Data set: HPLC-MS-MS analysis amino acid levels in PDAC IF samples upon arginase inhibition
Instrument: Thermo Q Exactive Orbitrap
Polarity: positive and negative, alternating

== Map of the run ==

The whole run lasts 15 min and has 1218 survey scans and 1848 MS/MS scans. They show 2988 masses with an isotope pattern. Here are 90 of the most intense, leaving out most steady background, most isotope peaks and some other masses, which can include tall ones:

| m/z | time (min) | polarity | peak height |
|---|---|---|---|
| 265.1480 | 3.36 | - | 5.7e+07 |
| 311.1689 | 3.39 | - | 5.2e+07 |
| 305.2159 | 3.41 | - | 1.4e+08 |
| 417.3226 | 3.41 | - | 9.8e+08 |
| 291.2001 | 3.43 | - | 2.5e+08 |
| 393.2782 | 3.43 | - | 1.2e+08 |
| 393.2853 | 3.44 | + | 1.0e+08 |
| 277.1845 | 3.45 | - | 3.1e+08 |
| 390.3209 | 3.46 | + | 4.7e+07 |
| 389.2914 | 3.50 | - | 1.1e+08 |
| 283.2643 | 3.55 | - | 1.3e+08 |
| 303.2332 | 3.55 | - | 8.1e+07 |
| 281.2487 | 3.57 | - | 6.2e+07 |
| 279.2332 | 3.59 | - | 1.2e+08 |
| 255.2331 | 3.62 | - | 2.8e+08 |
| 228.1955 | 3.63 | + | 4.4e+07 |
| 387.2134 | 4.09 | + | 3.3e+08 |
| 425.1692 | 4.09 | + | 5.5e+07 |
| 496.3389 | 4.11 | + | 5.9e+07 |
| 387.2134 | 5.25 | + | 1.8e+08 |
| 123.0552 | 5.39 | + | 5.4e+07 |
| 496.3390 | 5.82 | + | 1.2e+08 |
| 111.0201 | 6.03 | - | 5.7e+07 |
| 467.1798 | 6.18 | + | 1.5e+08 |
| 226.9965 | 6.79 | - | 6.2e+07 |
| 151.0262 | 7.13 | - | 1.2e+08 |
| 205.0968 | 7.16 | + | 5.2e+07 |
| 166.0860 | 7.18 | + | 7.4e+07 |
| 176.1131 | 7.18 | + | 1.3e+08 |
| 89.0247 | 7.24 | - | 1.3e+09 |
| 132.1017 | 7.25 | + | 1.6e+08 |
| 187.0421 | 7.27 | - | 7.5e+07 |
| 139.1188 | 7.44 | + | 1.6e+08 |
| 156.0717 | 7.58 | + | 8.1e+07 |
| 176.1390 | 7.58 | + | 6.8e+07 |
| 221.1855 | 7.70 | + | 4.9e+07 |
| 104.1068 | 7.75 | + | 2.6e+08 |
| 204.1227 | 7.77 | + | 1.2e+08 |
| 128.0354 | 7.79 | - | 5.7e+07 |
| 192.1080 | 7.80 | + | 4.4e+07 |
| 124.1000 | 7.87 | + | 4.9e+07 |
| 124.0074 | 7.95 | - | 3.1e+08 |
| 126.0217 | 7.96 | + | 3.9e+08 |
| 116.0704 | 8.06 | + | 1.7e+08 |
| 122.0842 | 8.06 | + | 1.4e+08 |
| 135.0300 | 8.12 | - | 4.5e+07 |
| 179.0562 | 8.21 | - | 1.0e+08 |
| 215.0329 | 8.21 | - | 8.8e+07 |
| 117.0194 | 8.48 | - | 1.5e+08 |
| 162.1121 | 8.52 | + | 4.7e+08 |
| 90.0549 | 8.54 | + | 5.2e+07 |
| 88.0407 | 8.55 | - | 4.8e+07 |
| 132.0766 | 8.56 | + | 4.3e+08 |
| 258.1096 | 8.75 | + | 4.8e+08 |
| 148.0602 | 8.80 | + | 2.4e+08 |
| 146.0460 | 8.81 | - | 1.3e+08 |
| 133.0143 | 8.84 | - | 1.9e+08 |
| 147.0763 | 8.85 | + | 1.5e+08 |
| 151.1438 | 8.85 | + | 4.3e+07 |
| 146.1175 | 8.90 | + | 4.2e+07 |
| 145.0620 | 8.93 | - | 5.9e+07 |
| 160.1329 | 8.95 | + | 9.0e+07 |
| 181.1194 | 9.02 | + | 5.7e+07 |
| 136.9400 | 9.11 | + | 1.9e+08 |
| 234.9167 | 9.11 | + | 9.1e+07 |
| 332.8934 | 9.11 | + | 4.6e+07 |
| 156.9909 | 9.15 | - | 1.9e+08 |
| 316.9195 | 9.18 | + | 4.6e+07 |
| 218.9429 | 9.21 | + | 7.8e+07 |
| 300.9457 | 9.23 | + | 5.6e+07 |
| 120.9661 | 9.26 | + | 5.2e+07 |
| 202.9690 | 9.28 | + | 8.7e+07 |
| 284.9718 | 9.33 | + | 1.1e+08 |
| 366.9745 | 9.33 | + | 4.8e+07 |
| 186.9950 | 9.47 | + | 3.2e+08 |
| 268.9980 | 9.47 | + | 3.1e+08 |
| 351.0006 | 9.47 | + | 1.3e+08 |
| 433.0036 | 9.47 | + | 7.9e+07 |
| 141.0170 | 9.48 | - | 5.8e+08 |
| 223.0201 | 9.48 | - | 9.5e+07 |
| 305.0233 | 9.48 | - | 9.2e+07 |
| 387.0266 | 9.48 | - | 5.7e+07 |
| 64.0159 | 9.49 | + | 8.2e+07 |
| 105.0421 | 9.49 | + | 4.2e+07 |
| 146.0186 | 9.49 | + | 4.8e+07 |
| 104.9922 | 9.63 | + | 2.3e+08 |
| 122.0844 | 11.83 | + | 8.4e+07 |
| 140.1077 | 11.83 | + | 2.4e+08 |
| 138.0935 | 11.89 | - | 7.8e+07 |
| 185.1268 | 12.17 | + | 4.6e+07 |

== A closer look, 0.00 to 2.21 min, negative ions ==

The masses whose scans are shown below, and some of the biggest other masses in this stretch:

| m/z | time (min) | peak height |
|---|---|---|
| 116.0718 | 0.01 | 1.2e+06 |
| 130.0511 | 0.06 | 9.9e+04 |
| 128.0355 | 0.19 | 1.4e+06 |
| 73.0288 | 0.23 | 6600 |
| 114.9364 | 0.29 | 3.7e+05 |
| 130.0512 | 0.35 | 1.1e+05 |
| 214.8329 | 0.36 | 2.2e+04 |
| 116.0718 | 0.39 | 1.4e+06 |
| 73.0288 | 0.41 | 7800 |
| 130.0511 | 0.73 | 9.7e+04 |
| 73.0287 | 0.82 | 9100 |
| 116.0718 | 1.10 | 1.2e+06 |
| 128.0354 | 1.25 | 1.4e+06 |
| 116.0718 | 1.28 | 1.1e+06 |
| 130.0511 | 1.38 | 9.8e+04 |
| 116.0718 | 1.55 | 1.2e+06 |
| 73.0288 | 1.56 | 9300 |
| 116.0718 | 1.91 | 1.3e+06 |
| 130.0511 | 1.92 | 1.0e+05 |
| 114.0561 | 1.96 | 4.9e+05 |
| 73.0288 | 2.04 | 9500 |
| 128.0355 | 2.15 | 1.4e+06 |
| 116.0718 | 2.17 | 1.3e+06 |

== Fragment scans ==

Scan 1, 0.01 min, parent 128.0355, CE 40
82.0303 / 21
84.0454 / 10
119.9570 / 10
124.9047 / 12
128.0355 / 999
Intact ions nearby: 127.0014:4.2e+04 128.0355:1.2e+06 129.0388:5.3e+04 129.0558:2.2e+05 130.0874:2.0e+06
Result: Ion formula C5H6NO3-; adduct and structure open.
Assigned peaks:
  m/z 82.0303 C4H4NO- (CH2O2 lost)
  m/z 84.0454 C4H6NO- (CO2 lost)
  m/z 128.0355 precursor

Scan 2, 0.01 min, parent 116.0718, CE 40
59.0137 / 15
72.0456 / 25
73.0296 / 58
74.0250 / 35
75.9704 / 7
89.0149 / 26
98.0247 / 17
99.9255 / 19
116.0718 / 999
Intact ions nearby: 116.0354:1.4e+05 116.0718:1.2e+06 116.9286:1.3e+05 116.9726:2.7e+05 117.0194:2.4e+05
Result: Ion formula C5H10NO2-; adduct and structure open.
Assigned peaks:
  m/z 59.0137 C2H3O2- (C3H7N lost)
  m/z 72.0456 C3H6NO- (C2H4O lost)
  m/z 73.0296 C3H5O2- (C2H5N lost)
  m/z 74.0250 C2H4NO2- (C3H6 lost)
  m/z 116.0718 precursor

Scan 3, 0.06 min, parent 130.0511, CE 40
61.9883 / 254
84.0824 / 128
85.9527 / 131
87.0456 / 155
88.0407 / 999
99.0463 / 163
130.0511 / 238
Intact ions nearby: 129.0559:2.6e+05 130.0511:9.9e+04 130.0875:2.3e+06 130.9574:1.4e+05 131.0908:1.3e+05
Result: Ion formula C5H8NO3-; adduct and structure open. Likely class: Carboxylic acids and derivatives.
Assigned peaks:
  m/z 87.0456 C4H7O2- (HNCO lost)
  m/z 88.0407 C3H6NO2- (C2H2O lost)
  m/z 130.0511 precursor

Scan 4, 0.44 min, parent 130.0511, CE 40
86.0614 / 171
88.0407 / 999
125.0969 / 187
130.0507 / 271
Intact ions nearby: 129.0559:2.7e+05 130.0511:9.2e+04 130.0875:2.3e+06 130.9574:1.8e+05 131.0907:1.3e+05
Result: Ion formula C5H8NO3-; adduct and structure open.
Assigned peaks:
  m/z 86.0614 C4H8NO- (CO2 lost)
  m/z 88.0407 C3H6NO2- (C2H2O lost)
  m/z 130.0507 precursor

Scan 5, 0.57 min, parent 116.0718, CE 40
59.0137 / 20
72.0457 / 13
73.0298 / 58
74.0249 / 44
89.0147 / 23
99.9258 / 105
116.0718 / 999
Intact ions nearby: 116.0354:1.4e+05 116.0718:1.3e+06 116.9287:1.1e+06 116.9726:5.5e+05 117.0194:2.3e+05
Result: Ion formula C5H10NO2-; adduct and structure open.
Assigned peaks:
  m/z 59.0137 C2H3O2- (C3H7N lost)
  m/z 72.0457 C3H6NO- (C2H4O lost)
  m/z 73.0298 C3H5O2- (C2H5N lost)
  m/z 74.0249 C2H4NO2- (C3H6 lost)
  m/z 116.0718 precursor

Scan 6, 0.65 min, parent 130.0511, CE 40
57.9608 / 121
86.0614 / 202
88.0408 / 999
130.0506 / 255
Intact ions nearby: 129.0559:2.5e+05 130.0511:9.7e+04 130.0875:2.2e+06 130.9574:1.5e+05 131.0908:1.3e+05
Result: Ion formula C5H8NO3-; adduct and structure open.
Assigned peaks:
  m/z 86.0614 C4H8NO- (CO2 lost)
  m/z 88.0408 C3H6NO2- (C2H2O lost)
  m/z 130.0506 precursor

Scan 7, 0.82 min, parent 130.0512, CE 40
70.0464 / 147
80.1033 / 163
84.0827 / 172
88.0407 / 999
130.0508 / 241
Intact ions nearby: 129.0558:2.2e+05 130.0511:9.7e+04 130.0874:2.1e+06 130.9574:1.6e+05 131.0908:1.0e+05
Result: Ion formula probably C5H8NO3-. The spectrum may be mixed.
Assigned peaks:
  m/z 88.0407 C3H6NO2- (C2H2O lost)
  m/z 130.0508 precursor

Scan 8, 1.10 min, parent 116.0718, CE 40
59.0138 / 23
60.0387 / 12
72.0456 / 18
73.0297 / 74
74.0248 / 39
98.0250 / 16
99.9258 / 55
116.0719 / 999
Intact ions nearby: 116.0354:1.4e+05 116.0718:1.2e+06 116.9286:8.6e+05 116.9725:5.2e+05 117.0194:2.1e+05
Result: Ion formula C5H10NO2-; adduct and structure open. Likely class: Carboxylic acids and derivatives.
Assigned peaks:
  m/z 59.0138 C2H3O2- (C3H7N lost)
  m/z 72.0456 C3H6NO- (C2H4O lost)
  m/z 73.0297 C3H5O2- (C2H5N lost)
  m/z 74.0248 C2H4NO2- (C3H6 lost)
  m/z 116.0719 precursor

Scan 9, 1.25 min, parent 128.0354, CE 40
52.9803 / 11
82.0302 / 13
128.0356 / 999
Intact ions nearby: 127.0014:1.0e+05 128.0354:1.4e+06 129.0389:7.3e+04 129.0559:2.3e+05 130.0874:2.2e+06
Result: Ion formula C5H6NO3-; adduct and structure open. Likely class: Carboxylic acids and derivatives. A better scan would help confirm this.
Assigned peaks:
  m/z 82.0302 C4H4NO- (CH2O2 lost)
  m/z 128.0356 precursor

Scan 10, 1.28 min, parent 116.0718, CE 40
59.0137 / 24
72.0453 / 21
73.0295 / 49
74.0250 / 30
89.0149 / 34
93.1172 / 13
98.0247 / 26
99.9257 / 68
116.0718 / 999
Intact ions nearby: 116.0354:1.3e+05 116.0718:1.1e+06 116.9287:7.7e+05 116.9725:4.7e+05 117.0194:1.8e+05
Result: Ion formula C5H10NO2-; adduct and structure open.

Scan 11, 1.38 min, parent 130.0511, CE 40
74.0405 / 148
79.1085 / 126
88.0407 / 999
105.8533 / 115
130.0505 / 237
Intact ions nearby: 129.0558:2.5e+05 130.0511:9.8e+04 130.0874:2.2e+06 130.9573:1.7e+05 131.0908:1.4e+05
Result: Ion formula C5H8NO3-; adduct and structure open.
Assigned peaks:
  m/z 88.0407 C3H6NO2- (C2H2O lost)
  m/z 130.0505 precursor

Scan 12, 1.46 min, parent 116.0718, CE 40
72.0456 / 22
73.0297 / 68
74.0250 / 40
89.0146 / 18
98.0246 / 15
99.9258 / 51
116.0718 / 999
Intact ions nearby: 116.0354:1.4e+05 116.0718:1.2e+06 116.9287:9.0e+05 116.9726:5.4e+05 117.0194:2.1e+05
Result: Ion formula C5H10NO2-; adduct and structure open. Likely class: Carboxylic acids and derivatives.
Assigned peaks:
  m/z 72.0456 C3H6NO- (C2H4O lost)
  m/z 73.0297 C3H5O2- (C2H5N lost)
  m/z 74.0250 C2H4NO2- (C3H6 lost)
  m/z 116.0718 precursor

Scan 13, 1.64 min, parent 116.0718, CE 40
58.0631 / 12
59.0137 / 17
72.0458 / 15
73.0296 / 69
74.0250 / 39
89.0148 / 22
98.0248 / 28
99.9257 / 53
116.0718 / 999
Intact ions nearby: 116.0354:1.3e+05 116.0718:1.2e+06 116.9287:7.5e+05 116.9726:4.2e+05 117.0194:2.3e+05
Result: Ion formula C5H10NO2-; adduct and structure open. Likely class: Carboxylic acids and derivatives.
Assigned peaks:
  m/z 59.0137 C2H3O2- (C3H7N lost)
  m/z 72.0458 C3H6NO- (C2H4O lost)
  m/z 73.0296 C3H5O2- (C2H5N lost)
  m/z 74.0250 C2H4NO2- (C3H6 lost)
  m/z 116.0718 precursor

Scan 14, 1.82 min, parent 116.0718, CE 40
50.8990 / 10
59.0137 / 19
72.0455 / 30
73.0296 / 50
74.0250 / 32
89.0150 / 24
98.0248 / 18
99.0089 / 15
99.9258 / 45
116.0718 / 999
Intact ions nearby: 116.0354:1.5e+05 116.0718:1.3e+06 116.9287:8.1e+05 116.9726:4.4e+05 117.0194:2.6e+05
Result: Ion formula C5H10NO2-; adduct and structure open.
Assigned peaks:
  m/z 59.0137 C2H3O2- (C3H7N lost)
  m/z 72.0455 C3H6NO- (C2H4O lost)
  m/z 73.0296 C3H5O2- (C2H5N lost)
  m/z 74.0250 C2H4NO2- (C3H6 lost)
  m/z 116.0718 precursor

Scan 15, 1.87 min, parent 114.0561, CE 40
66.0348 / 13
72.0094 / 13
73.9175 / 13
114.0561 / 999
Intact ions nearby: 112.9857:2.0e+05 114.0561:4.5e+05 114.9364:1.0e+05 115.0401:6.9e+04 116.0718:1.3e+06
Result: Ion formula C5H8NO2-; adduct and structure open.
Assigned peaks:
  m/z 66.0348 C4H4N- (CH4O2 lost)
  m/z 72.0094 C2H2NO2- (C3H6 lost)
  m/z 114.0561 precursor

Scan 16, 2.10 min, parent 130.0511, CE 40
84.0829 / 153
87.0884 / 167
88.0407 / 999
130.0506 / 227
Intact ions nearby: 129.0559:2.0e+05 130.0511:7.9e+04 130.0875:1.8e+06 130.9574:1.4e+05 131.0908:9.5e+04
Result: Ion formula C5H8NO3-; adduct and structure open.
Assigned peaks:
  m/z 88.0407 C3H6NO2- (C2H2O lost)
  m/z 130.0506 precursor

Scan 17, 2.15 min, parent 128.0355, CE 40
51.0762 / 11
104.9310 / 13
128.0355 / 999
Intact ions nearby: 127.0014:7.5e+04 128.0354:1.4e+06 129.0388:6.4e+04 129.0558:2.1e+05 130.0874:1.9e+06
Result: Ion formula C5H6NO3-; adduct and structure open. A better scan would help confirm this.

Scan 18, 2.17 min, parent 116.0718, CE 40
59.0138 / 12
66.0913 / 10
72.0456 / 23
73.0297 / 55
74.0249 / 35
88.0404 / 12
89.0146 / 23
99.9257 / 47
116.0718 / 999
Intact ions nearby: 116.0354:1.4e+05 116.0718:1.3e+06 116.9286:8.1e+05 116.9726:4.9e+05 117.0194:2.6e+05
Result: Ion formula C5H10NO2-; adduct and structure open. Likely class: Carboxylic acids and derivatives.
Assigned peaks:
  m/z 59.0138 C2H3O2- (C3H7N lost)
  m/z 72.0456 C3H6NO- (C2H4O lost)
  m/z 73.0297 C3H5O2- (C2H5N lost)
  m/z 74.0249 C2H4NO2- (C3H6 lost)
  m/z 88.0404 C3H6NO2- (C2H4 lost)
  m/z 116.0718 precursor

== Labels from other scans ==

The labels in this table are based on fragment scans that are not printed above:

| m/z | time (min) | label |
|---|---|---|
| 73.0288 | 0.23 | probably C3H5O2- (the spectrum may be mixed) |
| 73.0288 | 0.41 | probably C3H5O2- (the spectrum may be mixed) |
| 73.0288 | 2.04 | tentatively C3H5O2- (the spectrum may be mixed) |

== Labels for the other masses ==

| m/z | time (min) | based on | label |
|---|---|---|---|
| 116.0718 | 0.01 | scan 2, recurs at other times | C5H10NO2- (perhaps background, or a peak's tail) |
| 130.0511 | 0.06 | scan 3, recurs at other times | C5H8NO3- (perhaps background, or a peak's tail) |
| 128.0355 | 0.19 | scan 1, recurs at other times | C5H6NO3- (perhaps background, or a peak's tail) |
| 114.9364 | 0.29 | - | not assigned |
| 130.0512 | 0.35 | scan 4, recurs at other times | C5H8NO3- (perhaps background, or a peak's tail) |
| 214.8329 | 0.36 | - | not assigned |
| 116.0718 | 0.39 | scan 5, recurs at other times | C5H10NO2- (perhaps background, or a peak's tail) |
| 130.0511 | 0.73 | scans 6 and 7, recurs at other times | C5H8NO3- (perhaps background, or a peak's tail) |
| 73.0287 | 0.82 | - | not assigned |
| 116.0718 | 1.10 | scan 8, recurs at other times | C5H10NO2- (perhaps background, or a peak's tail) |
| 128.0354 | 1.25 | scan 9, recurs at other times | probably C5H6NO3- (perhaps background, or a peak's tail) |
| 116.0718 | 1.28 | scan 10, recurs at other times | probably C5H10NO2- (perhaps background, or a peak's tail) |
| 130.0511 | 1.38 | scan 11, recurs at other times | C5H8NO3- (perhaps background, or a peak's tail) |
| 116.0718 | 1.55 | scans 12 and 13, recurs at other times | C5H10NO2- (perhaps background, or a peak's tail) |
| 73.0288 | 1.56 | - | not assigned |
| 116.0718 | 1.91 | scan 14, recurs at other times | C5H10NO2- (perhaps background, or a peak's tail) |
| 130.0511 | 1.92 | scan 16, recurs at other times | C5H8NO3- (perhaps background, or a peak's tail) |
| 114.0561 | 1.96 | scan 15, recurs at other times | C5H8NO2- (perhaps background, or a peak's tail) |
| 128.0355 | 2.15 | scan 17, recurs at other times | probably C5H6NO3- (perhaps background, or a peak's tail) |
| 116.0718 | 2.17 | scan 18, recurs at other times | C5H10NO2- (perhaps background, or a peak's tail) |